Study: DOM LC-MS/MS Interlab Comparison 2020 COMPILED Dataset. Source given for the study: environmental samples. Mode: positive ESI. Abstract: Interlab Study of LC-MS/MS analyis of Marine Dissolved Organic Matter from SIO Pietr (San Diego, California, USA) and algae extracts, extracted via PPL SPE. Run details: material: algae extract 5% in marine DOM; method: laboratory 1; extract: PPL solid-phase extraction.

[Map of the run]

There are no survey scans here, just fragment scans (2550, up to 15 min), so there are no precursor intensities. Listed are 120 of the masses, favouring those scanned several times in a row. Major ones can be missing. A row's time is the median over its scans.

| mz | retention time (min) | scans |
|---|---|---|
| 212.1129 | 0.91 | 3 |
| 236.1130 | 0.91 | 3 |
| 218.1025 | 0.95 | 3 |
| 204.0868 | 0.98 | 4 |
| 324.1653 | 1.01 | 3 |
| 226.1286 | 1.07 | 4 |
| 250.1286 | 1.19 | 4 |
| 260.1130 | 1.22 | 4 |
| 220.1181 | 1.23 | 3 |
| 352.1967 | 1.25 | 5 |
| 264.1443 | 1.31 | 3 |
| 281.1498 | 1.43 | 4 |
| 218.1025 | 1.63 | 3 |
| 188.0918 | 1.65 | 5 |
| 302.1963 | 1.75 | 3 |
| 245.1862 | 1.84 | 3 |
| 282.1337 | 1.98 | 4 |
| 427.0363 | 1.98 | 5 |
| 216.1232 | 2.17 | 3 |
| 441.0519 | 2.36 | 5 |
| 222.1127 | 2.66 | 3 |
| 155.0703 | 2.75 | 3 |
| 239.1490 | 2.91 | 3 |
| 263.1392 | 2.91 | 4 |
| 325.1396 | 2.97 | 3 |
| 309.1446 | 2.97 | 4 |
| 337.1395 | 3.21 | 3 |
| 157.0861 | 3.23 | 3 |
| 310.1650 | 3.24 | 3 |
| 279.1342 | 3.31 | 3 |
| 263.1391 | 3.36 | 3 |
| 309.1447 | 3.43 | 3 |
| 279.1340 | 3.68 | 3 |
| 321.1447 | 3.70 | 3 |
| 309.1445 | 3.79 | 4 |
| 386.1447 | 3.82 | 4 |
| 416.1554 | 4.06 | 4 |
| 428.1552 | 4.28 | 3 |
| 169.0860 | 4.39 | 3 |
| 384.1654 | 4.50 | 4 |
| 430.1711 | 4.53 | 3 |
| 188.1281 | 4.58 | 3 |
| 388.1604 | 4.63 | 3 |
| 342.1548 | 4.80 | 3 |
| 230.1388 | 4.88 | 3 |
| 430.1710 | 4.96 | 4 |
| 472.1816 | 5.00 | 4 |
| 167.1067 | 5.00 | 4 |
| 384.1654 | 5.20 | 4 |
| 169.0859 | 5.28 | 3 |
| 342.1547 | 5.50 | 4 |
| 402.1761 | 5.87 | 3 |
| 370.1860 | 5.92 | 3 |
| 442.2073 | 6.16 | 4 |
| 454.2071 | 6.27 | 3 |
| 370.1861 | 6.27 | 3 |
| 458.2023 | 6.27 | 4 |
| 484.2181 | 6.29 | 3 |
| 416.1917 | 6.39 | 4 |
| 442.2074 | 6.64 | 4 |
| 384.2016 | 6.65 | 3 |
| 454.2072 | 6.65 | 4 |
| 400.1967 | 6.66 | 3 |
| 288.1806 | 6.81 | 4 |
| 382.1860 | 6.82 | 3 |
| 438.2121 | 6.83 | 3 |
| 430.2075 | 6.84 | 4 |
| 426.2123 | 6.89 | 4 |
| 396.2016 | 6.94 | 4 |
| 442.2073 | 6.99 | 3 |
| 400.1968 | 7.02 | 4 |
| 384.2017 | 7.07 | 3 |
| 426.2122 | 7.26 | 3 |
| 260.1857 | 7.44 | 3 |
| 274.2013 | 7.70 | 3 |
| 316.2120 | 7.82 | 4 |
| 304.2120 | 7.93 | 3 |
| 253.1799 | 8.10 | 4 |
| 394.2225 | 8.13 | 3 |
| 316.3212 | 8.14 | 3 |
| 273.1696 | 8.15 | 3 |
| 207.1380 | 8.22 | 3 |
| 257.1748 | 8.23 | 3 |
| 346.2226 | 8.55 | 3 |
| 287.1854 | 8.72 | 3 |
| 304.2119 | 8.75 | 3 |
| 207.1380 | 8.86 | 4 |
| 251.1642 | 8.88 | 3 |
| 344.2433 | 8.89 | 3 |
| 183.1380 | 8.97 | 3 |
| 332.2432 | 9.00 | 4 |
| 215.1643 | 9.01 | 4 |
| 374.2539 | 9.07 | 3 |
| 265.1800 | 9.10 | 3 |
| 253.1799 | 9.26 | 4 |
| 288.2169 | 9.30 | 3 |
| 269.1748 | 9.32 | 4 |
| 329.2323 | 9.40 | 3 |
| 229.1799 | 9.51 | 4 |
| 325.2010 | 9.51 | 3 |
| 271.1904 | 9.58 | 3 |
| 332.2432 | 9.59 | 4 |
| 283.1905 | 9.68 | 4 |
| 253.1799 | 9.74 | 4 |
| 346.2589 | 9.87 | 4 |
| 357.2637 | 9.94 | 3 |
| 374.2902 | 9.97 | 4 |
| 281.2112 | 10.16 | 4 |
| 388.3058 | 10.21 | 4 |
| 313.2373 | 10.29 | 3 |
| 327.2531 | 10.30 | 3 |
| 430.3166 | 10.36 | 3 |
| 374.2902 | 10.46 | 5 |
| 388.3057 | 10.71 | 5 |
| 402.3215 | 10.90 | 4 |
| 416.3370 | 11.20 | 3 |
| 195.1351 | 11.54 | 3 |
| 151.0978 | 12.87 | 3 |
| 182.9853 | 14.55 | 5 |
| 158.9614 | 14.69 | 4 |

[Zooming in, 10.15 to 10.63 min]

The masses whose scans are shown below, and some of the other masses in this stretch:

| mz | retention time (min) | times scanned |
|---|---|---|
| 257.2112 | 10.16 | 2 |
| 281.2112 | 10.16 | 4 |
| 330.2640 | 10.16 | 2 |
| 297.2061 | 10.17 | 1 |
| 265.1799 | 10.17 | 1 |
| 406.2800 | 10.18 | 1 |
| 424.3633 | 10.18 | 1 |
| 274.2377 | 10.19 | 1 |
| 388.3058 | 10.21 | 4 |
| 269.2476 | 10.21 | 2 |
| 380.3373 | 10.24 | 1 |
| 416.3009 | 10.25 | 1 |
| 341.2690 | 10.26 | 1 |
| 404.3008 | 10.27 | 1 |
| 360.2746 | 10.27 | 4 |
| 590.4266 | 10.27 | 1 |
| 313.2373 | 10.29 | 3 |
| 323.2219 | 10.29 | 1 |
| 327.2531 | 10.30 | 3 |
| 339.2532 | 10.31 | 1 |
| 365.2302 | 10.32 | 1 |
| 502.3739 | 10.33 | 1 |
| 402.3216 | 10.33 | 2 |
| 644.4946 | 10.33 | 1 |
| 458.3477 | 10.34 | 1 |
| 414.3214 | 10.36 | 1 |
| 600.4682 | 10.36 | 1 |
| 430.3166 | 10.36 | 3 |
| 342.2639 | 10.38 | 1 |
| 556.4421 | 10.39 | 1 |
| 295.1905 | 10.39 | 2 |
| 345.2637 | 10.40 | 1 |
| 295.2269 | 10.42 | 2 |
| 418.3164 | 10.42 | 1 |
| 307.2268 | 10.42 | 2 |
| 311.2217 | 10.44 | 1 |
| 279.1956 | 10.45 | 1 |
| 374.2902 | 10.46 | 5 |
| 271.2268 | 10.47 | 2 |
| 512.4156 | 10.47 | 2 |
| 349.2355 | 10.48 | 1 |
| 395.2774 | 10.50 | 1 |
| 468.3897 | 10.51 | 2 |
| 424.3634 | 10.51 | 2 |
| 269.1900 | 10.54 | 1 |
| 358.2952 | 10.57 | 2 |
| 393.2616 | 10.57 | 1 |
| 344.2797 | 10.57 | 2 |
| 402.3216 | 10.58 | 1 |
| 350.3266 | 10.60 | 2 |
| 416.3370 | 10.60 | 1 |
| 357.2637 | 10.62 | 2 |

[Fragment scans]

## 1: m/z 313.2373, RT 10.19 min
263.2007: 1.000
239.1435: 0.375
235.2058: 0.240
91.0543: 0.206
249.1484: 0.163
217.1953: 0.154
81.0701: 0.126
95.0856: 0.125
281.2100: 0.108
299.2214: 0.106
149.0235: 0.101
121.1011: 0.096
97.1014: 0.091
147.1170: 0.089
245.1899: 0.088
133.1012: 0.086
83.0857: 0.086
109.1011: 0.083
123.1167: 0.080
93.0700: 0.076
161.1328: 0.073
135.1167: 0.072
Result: Tentatively the lipid FA 17:2;O2 methyl ester (C18H32O4, [M+H]+). (p = 0.53).
Peak formulas, by exact mass:
m/z 81.0701 C6H9+
m/z 83.0857 C6H11+
m/z 91.0543 C7H7+
m/z 93.0700 C7H9+
m/z 95.0856 C7H11+
m/z 97.1014 C7H13+
m/z 109.1011 C8H13+
m/z 121.1011 C9H13+
m/z 123.1167 C9H15+
m/z 133.1012 C10H13+
m/z 135.1167 C10H15+
m/z 147.1170 C11H15+
m/z 161.1328 C12H17+
m/z 217.1953 C16H25+
m/z 235.2058 C16H27O+ loss of C2H6O3
m/z 245.1899 C17H25O+
m/z 263.2007 C17H27O2+
m/z 299.2214 C17H31O4+ loss of CH2

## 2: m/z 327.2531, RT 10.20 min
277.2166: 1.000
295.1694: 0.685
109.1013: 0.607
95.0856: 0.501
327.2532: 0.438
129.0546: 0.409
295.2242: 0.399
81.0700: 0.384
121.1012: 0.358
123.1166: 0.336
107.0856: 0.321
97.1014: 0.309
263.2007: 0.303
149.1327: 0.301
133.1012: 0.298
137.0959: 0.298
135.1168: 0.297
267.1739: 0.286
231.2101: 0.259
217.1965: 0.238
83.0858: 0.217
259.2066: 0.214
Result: The ion is C19H35O4+. (p = 1.00).
Peak formulas, by exact mass:
m/z 81.0700 C6H9+
m/z 83.0858 C6H11+
m/z 95.0856 C7H11+
m/z 97.1014 C7H13+
m/z 107.0856 C8H11+
m/z 109.1013 C8H13+
m/z 121.1012 C9H13+
m/z 123.1166 C9H15+
m/z 129.0546 C6H9O3+
m/z 133.1012 C10H13+
m/z 135.1168 C10H15+
m/z 137.0959 C9H13O+
m/z 149.1327 C11H17+
m/z 231.2101 C17H27+
m/z 259.2066 C18H27O+
m/z 263.2007 C17H27O2+
m/z 277.2166 C18H29O2+
m/z 327.2532 C19H35O4+ precursor

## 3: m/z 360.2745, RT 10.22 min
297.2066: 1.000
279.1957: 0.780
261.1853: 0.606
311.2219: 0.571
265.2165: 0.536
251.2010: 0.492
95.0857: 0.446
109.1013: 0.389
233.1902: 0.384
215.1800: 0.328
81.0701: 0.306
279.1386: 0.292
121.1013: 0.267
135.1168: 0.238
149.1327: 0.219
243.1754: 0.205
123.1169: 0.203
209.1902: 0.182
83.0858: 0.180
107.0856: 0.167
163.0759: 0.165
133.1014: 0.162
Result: Ion C19H38NO5+, likely [M+NH4]+ of C19H34O5; structure open. (p = 0.94).
Peak formulas, by exact mass:
m/z 81.0701 C6H9+
m/z 83.0858 C6H11+
m/z 95.0857 C7H11+
m/z 107.0856 C8H11+
m/z 109.1013 C8H13+
m/z 121.1013 C9H13+
m/z 123.1169 C9H15+
m/z 133.1014 C10H13+
m/z 135.1168 C10H15+
m/z 149.1327 C11H17+
m/z 163.0759 C10H11O2+
m/z 209.1902 C14H25O+
m/z 215.1800 C16H23+
m/z 233.1902 C16H25O+
m/z 243.1754 C17H23O+
m/z 251.2010 C16H27O2+
m/z 261.1853 C17H25O2+
m/z 265.2165 C17H29O2+
m/z 279.1957 C17H27O3+
m/z 297.2066 C17H29O4+
m/z 311.2219 C18H31O4+

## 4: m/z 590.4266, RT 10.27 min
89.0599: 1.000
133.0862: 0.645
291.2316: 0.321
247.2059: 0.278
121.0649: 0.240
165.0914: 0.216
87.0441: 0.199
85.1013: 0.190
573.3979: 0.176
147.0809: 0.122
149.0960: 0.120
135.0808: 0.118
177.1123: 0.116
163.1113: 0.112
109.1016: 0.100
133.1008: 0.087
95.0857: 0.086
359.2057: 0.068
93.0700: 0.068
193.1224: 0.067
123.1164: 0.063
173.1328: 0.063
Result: [M+NH4]+ of C31H56O9; a weak lead is CCCCCCCCCc1ccc(OCCOCCOCCOCCOCCOCCOCCOCCO)cc1 or something close to it. (p = 0.52). Likely class: Phenol ethers.
Structure candidates for C31H56O9 [M+NH4]+, most likely first:
0.30 CCCCCCCCCc1ccc(OCCOCCOCCOCCOCCOCCOCCOCCO)cc1
0.20 CCCCCCC(C)(C)c1ccc(OCCOCCOCCOCCOCCOCCOCCOCCO)cc1
0.50 not listed
Peak formulas, by exact mass:
m/z 85.1013 C6H13+
m/z 87.0441 C4H7O2+
m/z 93.0700 C7H9+
m/z 95.0857 C7H11+
m/z 109.1016 C8H13+
m/z 121.0649 C8H9O+
m/z 123.1164 C9H15+
m/z 133.1008 C10H13+
m/z 135.0808 C9H11O+
m/z 147.0809 C10H11O+
m/z 149.0960 C10H13O+
m/z 163.1113 C11H15O+
m/z 165.0914 C10H13O2+
m/z 173.1328 C13H17+
m/z 193.1224 C12H17O2+
m/z 247.2059 C17H27O+
m/z 291.2316 C19H31O2+

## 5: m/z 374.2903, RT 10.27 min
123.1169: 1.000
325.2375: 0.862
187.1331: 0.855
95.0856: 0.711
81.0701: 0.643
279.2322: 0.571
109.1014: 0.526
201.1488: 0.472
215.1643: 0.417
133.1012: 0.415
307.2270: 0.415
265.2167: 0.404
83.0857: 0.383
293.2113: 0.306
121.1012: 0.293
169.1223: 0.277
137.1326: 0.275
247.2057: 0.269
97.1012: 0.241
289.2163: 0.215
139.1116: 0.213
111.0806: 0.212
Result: Ion C20H40NO5+, likely [M+NH4]+ of C20H36O5; structure open. (p = 0.98).
Peak formulas, by exact mass:
m/z 81.0701 C6H9+
m/z 83.0857 C6H11+
m/z 95.0856 C7H11+
m/z 97.1012 C7H13+
m/z 109.1014 C8H13+
m/z 111.0806 C7H11O+
m/z 121.1012 C9H13+
m/z 123.1169 C9H15+
m/z 133.1012 C10H13+
m/z 137.1326 C10H17+
m/z 139.1116 C9H15O+
m/z 169.1223 C10H17O2+
m/z 187.1331 C10H19O3+
m/z 201.1488 C11H21O3+
m/z 215.1643 C12H23O3+
m/z 247.2057 C17H27O+
m/z 265.2167 C17H29O2+
m/z 279.2322 C18H31O2+
m/z 289.2163 C19H29O2+
m/z 293.2113 C18H29O3+
m/z 307.2270 C19H31O3+
m/z 325.2375 C19H33O4+

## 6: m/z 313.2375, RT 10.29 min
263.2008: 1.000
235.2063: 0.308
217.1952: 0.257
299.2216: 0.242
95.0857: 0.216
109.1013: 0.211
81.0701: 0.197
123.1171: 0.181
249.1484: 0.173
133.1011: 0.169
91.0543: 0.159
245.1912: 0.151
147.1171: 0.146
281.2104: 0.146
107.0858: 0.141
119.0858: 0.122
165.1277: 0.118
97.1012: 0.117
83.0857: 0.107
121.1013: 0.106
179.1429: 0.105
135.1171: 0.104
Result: Tentatively the lipid FA 17:2;O2 methyl ester (C18H32O4, [M+H]+). (p = 0.53).
Peak formulas, by exact mass:
m/z 81.0701 C6H9+
m/z 83.0857 C6H11+
m/z 91.0543 C7H7+
m/z 95.0857 C7H11+
m/z 97.1012 C7H13+
m/z 107.0858 C8H11+
m/z 109.1013 C8H13+
m/z 119.0858 C9H11+
m/z 121.1013 C9H13+
m/z 123.1171 C9H15+
m/z 133.1011 C10H13+
m/z 135.1171 C10H15+
m/z 147.1171 C11H15+
m/z 165.1277 C11H17O+
m/z 179.1429 C12H19O+
m/z 217.1952 C16H25+
m/z 235.2063 C16H27O+ loss of C2H6O3
m/z 263.2008 C17H27O2+
m/z 281.2104 C17H29O3+ loss of CH4O
m/z 299.2216 C17H31O4+ loss of CH2

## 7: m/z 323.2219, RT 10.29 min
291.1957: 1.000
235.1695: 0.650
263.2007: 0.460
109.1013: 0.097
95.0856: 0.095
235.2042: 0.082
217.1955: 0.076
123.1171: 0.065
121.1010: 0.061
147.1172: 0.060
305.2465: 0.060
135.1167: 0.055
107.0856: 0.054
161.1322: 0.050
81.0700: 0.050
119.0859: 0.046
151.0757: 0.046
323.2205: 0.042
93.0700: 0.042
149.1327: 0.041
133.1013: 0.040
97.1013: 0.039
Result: Ion C19H31O4+, likely [M+H]+ of C19H30O4; structure open. (p = 0.86).
Peak formulas, by exact mass:
m/z 81.0700 C6H9+
m/z 93.0700 C7H9+
m/z 95.0856 C7H11+
m/z 107.0856 C8H11+
m/z 109.1013 C8H13+
m/z 119.0859 C9H11+
m/z 121.1010 C9H13+
m/z 123.1171 C9H15+
m/z 135.1167 C10H15+
m/z 147.1172 C11H15+
m/z 149.1327 C11H17+
m/z 151.0757 C9H11O2+
m/z 161.1322 C12H17+
m/z 217.1955 C16H25+
m/z 235.1695 C15H23O2+ loss of C4H8O2
m/z 263.2007 C17H27O2+ loss of C2H4O2
m/z 291.1957 C18H27O3+ loss of CH4O
m/z 323.2205 C19H31O4+ precursor

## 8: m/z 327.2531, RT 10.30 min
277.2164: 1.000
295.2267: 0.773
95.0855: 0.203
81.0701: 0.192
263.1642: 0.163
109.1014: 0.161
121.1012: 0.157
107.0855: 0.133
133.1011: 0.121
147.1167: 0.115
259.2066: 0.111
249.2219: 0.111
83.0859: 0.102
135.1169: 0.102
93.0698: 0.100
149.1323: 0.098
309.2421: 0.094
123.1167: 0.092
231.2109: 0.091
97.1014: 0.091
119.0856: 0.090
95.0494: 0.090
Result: Ion C19H35O4+, likely [M+H]+ of C19H34O4; structure open. (p = 0.74).
Peak formulas, by exact mass:
m/z 81.0701 C6H9+
m/z 83.0859 C6H11+
m/z 93.0698 C7H9+
m/z 95.0494 C6H7O+
m/z 95.0855 C7H11+
m/z 97.1014 C7H13+
m/z 107.0855 C8H11+
m/z 109.1014 C8H13+
m/z 119.0856 C9H11+
m/z 121.1012 C9H13+
m/z 123.1167 C9H15+
m/z 133.1011 C10H13+
m/z 135.1169 C10H15+
m/z 147.1167 C11H15+
m/z 149.1323 C11H17+
m/z 231.2109 C17H27+
m/z 249.2219 C17H29O+ loss of C2H6O3
m/z 259.2066 C18H27O+
m/z 277.2164 C18H29O2+
m/z 295.2267 C18H31O3+ loss of CH4O
m/z 309.2421 C19H33O3+ loss of H2O

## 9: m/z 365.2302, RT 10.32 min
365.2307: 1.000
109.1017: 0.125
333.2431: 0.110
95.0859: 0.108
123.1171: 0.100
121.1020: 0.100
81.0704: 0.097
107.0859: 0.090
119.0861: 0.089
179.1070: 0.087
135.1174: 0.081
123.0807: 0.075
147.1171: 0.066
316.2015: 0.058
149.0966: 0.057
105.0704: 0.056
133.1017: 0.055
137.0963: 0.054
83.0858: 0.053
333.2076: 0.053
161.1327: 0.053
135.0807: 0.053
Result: Best ion formula, uncertain: C19H34NaO5+. Another ion of the same compound would help confirm this. (p = 0.61).
Peak formulas, by exact mass:
m/z 81.0704 C6H9+
m/z 83.0858 C6H11+
m/z 95.0859 C7H11+
m/z 105.0704 C8H9+
m/z 107.0859 C8H11+
m/z 109.1017 C8H13+
m/z 119.0861 C9H11+
m/z 121.1020 C9H13+
m/z 123.0807 C8H11O+
m/z 123.1171 C9H15+
m/z 133.1017 C10H13+
m/z 135.0807 C9H11O+
m/z 135.1174 C10H15+
m/z 137.0963 C9H13O+
m/z 147.1171 C11H15+
m/z 149.0966 C10H13O+
m/z 161.1327 C12H17+
m/z 179.1070 C11H15O2+
m/z 365.2307 C19H34NaO5+ precursor

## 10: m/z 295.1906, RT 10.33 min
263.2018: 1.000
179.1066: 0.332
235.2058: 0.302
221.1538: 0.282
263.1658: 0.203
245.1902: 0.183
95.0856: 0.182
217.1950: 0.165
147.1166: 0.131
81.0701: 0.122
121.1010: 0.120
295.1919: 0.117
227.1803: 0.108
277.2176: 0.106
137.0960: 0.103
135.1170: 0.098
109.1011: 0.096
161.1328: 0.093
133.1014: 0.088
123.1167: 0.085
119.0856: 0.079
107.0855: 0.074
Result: Ion C17H27O4+, likely [M+H]+ of C17H26O4; structure open. (p = 0.83).
Peak formulas, by exact mass:
m/z 81.0701 C6H9+
m/z 95.0856 C7H11+
m/z 107.0855 C8H11+
m/z 109.1011 C8H13+
m/z 119.0856 C9H11+
m/z 121.1010 C9H13+
m/z 123.1167 C9H15+
m/z 133.1014 C10H13+
m/z 135.1170 C10H15+
m/z 137.0960 C9H13O+
m/z 147.1166 C11H15+
m/z 161.1328 C12H17+
m/z 179.1066 C11H15O2+
m/z 217.1950 C16H25+ loss of CH2O4
m/z 221.1538 C14H21O2+ loss of C3H6O2
m/z 295.1919 C17H27O4+ precursor

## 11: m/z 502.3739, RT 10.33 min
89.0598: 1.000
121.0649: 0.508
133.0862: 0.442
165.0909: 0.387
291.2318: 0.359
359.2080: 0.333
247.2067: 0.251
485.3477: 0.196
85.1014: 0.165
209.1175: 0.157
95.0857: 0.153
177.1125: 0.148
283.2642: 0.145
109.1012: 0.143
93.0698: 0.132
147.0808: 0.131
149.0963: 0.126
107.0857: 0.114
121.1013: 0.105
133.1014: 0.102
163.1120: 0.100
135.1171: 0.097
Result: Ion C27H52NO7+, likely [M+NH4]+ of C27H48O7; structure open. (p = 0.95). Likely class: Benzene and substituted derivatives.
Structure candidates for C27H48O7 [M+NH4]+, most likely first:
0.21 CCCCCCC(C)(C)c1ccc(OCCOCCOCCOCCOCCOCCO)cc1
0.14 CCCCCCCCCc1ccc(OCCOCCOCCOCCOCCOCCO)cc1
0.65 not listed
Peak formulas, by exact mass:
m/z 85.1014 C6H13+
m/z 93.0698 C7H9+
m/z 95.0857 C7H11+
m/z 107.0857 C8H11+
m/z 109.1012 C8H13+
m/z 121.0649 C8H9O+
m/z 121.1013 C9H13+
m/z 133.1014 C10H13+
m/z 135.1171 C10H15+
m/z 147.0808 C10H11O+
m/z 149.0963 C10H13O+
m/z 163.1120 C11H15O+
m/z 165.0909 C10H13O2+
m/z 209.1175 C12H17O3+
m/z 247.2067 C17H27O+
m/z 283.2642 C18H35O2+
m/z 485.3477 C27H49O7+ loss of NH3

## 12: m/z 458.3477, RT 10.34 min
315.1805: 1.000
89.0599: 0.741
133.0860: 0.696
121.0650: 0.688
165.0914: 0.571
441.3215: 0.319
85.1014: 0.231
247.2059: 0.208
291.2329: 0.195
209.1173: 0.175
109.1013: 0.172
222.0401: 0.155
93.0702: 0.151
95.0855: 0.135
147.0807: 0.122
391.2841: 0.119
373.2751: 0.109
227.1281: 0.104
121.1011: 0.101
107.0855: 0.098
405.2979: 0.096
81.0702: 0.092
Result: Ion C25H48NO6+, likely [M+NH4]+ of C25H44O6; structure open. (p = 0.96). Likely class: Benzene and substituted derivatives.
Structure candidates for C25H44O6 [M+NH4]+, most likely first:
0.28 CCCCCCC(C)(C)c1ccc(OCCOCCOCCOCCOCCO)cc1
0.14 CCCCCCCCCc1ccc(OCCOCCOCCOCCOCCO)cc1
0.58 not listed
Peak formulas, by exact mass:
m/z 81.0702 C6H9+
m/z 85.1014 C6H13+
m/z 93.0702 C7H9+
m/z 95.0855 C7H11+
m/z 107.0855 C8H11+
m/z 109.1013 C8H13+
m/z 121.0650 C8H9O+
m/z 121.1011 C9H13+
m/z 147.0807 C10H11O+
m/z 165.0914 C10H13O2+
m/z 209.1173 C12H17O3+
m/z 227.1281 C12H19O4+
m/z 247.2059 C17H27O+
m/z 315.1805 C16H27O6+
m/z 373.2751 C24H37O3+
m/z 391.2841 C24H39O4+
m/z 441.3215 C25H45O6+ loss of NH3

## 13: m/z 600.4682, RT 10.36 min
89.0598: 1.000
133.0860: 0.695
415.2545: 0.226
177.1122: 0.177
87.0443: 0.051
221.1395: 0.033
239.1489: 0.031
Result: Likely Polidocanol, CCCCCCCCCCCCOCCOCCOCCOCCOCCOCCOCCOCCOCCO or a close isomer (C30H62O10, [M+NH4]+). (p = 0.70). Likely class: Organooxygen compounds.
Peak formulas, by exact mass:
m/z 87.0443 C4H7O2+
m/z 89.0598 C4H9O2+
m/z 133.0860 C6H13O3+
m/z 177.1122 C8H17O4+
m/z 415.2545 C18H39O10+

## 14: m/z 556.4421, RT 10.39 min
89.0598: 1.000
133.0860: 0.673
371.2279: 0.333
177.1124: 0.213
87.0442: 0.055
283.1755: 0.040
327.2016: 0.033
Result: [M+NH4]+ of C28H58O9; a weak lead is Octaethylene glycol monododecyl ether, CCCCCCCCCCCCOCCOCCOCCOCCOCCOCCOCCOCCO or something close to it. (p = 0.63). Likely class: Organooxygen compounds.
Peak formulas, by exact mass:
m/z 87.0442 C4H7O2+
m/z 89.0598 C4H9O2+
m/z 133.0860 C6H13O3+
m/z 177.1124 C8H17O4+
m/z 371.2279 C16H35O9+

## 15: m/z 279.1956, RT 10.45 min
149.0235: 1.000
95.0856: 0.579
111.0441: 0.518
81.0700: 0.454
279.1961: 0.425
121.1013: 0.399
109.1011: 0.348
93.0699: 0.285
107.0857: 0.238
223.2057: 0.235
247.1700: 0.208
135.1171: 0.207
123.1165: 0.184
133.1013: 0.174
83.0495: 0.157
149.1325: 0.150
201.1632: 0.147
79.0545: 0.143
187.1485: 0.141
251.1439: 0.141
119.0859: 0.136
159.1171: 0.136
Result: The ion is C17H27O3+. (p = 0.99).
Peak formulas, by exact mass:
m/z 79.0545 C6H7+
m/z 81.0700 C6H9+
m/z 83.0495 C5H7O+
m/z 93.0699 C7H9+
m/z 95.0856 C7H11+
m/z 107.0857 C8H11+
m/z 109.1011 C8H13+
m/z 111.0441 C6H7O2+
m/z 119.0859 C9H11+
m/z 121.1013 C9H13+
m/z 123.1165 C9H15+
m/z 133.1013 C10H13+
m/z 135.1171 C10H15+
m/z 149.1325 C11H17+
m/z 159.1171 C12H15+
m/z 187.1485 C14H19+ loss of C3H8O3
m/z 201.1632 C15H21+ loss of C2H6O3
m/z 223.2057 C15H27O+ loss of C2O2
m/z 247.1700 C16H23O2+ loss of CH4O
m/z 279.1961 C17H27O3+ precursor

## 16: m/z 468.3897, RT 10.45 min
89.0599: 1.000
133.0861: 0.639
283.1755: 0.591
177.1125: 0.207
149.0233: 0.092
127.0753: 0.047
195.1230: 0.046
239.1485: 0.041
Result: Ion C24H54NO7+, likely [M+NH4]+ of C24H50O7; structure open. (p = 0.82). Likely class: Organooxygen compounds.
Structure candidates for C24H50O7 [M+NH4]+, most likely first:
0.21 Hexaethylene glycol monododecyl ether, CCCCCCCCCCCCOCCOCCOCCOCCOCCOCCO
0.05 CCCCCCCCCCC(C)OCCOCCOCCOCCOCCOCCO (in silico)
0.74 not listed
Peak formulas, by exact mass:
m/z 127.0753 C7H11O2+
m/z 195.1230 C8H19O5+
m/z 239.1485 C10H23O6+
m/z 283.1755 C12H27O7+

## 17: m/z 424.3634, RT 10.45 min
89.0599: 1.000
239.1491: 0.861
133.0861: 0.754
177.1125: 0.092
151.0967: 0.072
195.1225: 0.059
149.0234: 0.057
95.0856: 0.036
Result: Likely Laureth-5, CCCCCCCCCCCCOCCOCCOCCOCCOCCO or a close isomer (C22H46O6, [M+NH4]+). (p = 0.78). Likely class: Organooxygen compounds.
Peak formulas, by exact mass:
m/z 151.0967 C6H15O4+
m/z 195.1225 C8H19O5+
m/z 239.1491 C10H23O6+

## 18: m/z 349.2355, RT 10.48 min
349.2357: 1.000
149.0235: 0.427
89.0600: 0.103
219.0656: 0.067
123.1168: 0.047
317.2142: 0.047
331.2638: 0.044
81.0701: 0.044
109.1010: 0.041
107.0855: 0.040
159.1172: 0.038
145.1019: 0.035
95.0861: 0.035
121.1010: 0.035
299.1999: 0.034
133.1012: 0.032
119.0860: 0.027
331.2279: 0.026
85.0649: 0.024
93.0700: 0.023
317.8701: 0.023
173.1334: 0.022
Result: The ion is C19H34NaO4+. Another ion of the same compound would help confirm this.

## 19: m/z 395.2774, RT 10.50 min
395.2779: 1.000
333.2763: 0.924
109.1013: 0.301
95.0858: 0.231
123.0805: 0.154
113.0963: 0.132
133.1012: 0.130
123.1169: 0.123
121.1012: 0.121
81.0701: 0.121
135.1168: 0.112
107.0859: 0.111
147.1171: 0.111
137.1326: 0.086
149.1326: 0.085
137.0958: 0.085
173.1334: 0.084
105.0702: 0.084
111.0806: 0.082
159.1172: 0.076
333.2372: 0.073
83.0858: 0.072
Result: Best ion formula, uncertain: C21H40NaO5+. Another ion of the same compound would help confirm this. (p = 0.56).
Peak formulas, by exact mass:
m/z 81.0701 C6H9+
m/z 83.0858 C6H11+
m/z 95.0858 C7H11+
m/z 105.0702 C8H9+
m/z 107.0859 C8H11+
m/z 109.1013 C8H13+
m/z 111.0806 C7H11O+
m/z 113.0963 C7H13O+
m/z 121.1012 C9H13+
m/z 123.0805 C8H11O+
m/z 123.1169 C9H15+
m/z 133.1012 C10H13+
m/z 135.1168 C10H15+
m/z 137.0958 C9H13O+
m/z 137.1326 C10H17+
m/z 147.1171 C11H15+
m/z 149.1326 C11H17+
m/z 159.1172 C12H15+
m/z 173.1334 C13H17+
m/z 333.2763 C20H38NaO2+ loss of CH2O3
m/z 395.2779 C21H40NaO5+ precursor

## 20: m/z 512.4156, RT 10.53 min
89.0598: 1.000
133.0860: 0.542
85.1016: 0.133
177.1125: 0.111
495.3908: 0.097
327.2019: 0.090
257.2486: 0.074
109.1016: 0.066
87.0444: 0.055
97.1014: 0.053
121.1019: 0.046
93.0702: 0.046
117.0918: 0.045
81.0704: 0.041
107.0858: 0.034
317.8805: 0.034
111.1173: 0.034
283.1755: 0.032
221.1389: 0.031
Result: [M+NH4]+ of C26H54O8; a weak lead is Dodecylheptaglycol, CCCCCCCCCCCCOCCOCCOCCOCCOCCOCCOCCO or something close to it. (p = 0.69). Likely class: Organooxygen compounds.
Peak formulas, by exact mass:
m/z 81.0704 C6H9+
m/z 85.1016 C6H13+
m/z 87.0444 C4H7O2+
m/z 89.0598 C4H9O2+
m/z 93.0702 C7H9+
m/z 97.1014 C7H13+
m/z 109.1016 C8H13+
m/z 117.0918 C6H13O2+
m/z 121.1019 C9H13+
m/z 133.0860 C6H13O3+
m/z 177.1125 C8H17O4+
m/z 257.2486 C16H33O2+
m/z 327.2019 C14H31O8+
m/z 495.3908 C26H55O8+ loss of NH3

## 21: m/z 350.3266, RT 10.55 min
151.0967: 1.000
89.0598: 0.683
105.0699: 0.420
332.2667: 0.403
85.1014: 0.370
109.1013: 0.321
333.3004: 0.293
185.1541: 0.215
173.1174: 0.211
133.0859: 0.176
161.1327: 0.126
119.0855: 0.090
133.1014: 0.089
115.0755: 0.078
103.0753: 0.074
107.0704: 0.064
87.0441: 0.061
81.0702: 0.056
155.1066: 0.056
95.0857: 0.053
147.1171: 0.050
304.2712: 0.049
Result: Ion C19H44NO4+, likely [M+NH4]+ of C19H40O4; structure open. (p = 0.74). Likely class: Organooxygen compounds.
Structure candidates for C19H40O4 [M+NH4]+, most likely first:
0.48 2-[2-(2-tridecoxyethoxy)ethoxy]ethanol, CCCCCCCCCCCCCOCCOCCOCCO
0.52 not listed
Peak formulas, by exact mass:
m/z 81.0702 C6H9+
m/z 85.1014 C6H13+
m/z 87.0441 C4H7O2+
m/z 95.0857 C7H11+
m/z 103.0753 C5H11O2+
m/z 105.0699 C8H9+
m/z 107.0704 C4H11O3+
m/z 109.1013 C8H13+
m/z 115.0755 C6H11O2+
m/z 119.0855 C9H11+
m/z 133.1014 C10H13+
m/z 147.1171 C11H15+
m/z 151.0967 C6H15O4+
m/z 155.1066 C9H15O2+
m/z 161.1327 C12H17+
m/z 173.1174 C9H17O3+
m/z 185.1541 C11H21O2+
m/z 333.3004 C19H41O4+ loss of NH3

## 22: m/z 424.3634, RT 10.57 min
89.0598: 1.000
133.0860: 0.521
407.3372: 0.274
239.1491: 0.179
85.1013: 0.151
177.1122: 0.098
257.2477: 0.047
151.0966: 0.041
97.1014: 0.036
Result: Likely Laureth-5, CCCCCCCCCCCCOCCOCCOCCOCCOCCO or a close isomer (C22H46O6, [M+NH4]+). (p = 0.82). Likely class: Organooxygen compounds.
Peak formulas, by exact mass:
m/z 85.1013 C6H13+
m/z 151.0966 C6H15O4+
m/z 239.1491 C10H23O6+
m/z 407.3372 C22H47O6+ loss of NH3

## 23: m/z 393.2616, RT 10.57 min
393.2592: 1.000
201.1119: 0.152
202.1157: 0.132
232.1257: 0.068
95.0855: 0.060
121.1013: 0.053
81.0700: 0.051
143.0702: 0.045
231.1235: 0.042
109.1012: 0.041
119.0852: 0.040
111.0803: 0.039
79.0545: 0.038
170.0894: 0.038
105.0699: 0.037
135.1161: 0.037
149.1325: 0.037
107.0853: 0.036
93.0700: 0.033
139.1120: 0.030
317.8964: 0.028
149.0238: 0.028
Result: Best ion formula, uncertain: C21H38NaO5+. Another ion of the same compound would help confirm this. (p = 0.87).
Peak formulas, by exact mass:
m/z 79.0545 C6H7+
m/z 81.0700 C6H9+
m/z 93.0700 C7H9+
m/z 95.0855 C7H11+
m/z 105.0699 C8H9+
m/z 107.0853 C8H11+
m/z 109.1012 C8H13+
m/z 111.0803 C7H11O+
m/z 119.0852 C9H11+
m/z 121.1013 C9H13+
m/z 135.1161 C10H15+
m/z 139.1120 C9H15O+
m/z 143.0702 C7H11O3+
m/z 149.1325 C11H17+
m/z 201.1119 C10H17O4+
m/z 231.1235 C11H19O5+
m/z 393.2592 C21H38NaO5+ precursor

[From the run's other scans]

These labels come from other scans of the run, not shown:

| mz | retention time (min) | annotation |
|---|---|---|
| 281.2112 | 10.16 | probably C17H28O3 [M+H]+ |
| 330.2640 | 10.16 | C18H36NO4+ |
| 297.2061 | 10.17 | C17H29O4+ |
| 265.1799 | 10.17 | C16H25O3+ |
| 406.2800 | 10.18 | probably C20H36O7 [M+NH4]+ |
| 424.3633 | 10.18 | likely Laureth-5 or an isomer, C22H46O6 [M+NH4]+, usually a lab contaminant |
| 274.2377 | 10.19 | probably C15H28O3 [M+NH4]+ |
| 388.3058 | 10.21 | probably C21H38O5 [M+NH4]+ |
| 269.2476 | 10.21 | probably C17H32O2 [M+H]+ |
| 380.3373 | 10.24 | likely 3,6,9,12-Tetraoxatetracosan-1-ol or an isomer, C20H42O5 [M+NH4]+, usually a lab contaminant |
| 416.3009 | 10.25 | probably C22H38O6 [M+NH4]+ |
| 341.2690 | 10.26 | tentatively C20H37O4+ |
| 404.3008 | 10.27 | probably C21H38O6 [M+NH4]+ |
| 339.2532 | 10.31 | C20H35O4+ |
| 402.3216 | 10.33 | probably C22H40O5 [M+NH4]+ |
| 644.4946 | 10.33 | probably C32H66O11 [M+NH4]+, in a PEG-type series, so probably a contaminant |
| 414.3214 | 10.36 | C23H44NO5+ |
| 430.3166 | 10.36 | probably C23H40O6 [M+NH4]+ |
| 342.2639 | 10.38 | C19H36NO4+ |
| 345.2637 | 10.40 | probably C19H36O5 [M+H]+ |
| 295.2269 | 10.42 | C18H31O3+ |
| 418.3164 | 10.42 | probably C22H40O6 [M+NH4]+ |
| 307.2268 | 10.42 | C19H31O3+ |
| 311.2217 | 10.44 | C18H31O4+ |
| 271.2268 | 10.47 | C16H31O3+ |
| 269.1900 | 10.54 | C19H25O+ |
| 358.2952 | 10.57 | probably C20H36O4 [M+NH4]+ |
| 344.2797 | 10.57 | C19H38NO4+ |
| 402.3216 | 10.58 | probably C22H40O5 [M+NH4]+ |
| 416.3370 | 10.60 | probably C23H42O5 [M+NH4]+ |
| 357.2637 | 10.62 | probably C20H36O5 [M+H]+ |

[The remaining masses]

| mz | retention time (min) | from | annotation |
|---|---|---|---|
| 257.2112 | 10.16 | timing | probably [M+H]+ of the molecule that gives 274.2377 (C15H28O3) |
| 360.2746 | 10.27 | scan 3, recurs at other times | probably C19H34O5 [M+NH4]+ (perhaps background, or a peak's tail) |
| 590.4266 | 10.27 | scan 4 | tentatively CCCCCCCCCc1ccc(OCCOCCOCCOCCOCCOCCOCCOCCO)cc1 or an isomer, C31H56O9 [M+NH4]+, usually a lab contaminant |
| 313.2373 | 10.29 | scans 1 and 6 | tentatively FA 17:2;O2 methyl ester, C18H32O4 [M+H]+ |
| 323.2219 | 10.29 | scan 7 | probably C19H30O4 [M+H]+ |
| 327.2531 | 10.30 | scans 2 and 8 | probably C19H34O4 [M+H]+ |
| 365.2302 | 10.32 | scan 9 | tentatively C19H34NaO5+ |
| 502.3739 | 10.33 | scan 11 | probably C27H48O7 [M+NH4]+ |
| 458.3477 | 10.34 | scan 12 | probably C25H44O6 [M+NH4]+ |
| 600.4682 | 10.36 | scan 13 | likely Polidocanol or an isomer, C30H62O10 [M+NH4]+, usually a lab contaminant |
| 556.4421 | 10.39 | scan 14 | tentatively Octaethylene glycol monododecyl ether or an isomer, C28H58O9 [M+NH4]+, usually a lab contaminant |
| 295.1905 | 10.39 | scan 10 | probably C17H26O4 [M+H]+ |
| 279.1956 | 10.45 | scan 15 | C17H27O3+ |
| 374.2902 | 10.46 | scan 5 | probably C20H36O5 [M+NH4]+ |
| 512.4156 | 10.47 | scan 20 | tentatively Dodecylheptaglycol or an isomer, C26H54O8 [M+NH4]+, usually a lab contaminant |
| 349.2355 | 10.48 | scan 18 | probably C19H34NaO4+ |
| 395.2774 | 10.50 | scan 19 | tentatively C21H40NaO5+ |
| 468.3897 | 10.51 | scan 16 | probably C24H50O7 [M+NH4]+, in a PEG-type series, so probably a contaminant |
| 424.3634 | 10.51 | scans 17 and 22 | likely Laureth-5 or an isomer, C22H46O6 [M+NH4]+, usually a lab contaminant |
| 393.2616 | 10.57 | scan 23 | tentatively C21H38NaO5+ |
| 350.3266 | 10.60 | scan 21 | probably C19H40O4 [M+NH4]+, in a PEG-type series, so probably a contaminant |

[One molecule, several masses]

- At 10.19 min, 2 masses probably come from one molecule, C15H28O3: 274.2377 [M+NH4]+ and 257.2112 [M+H]+.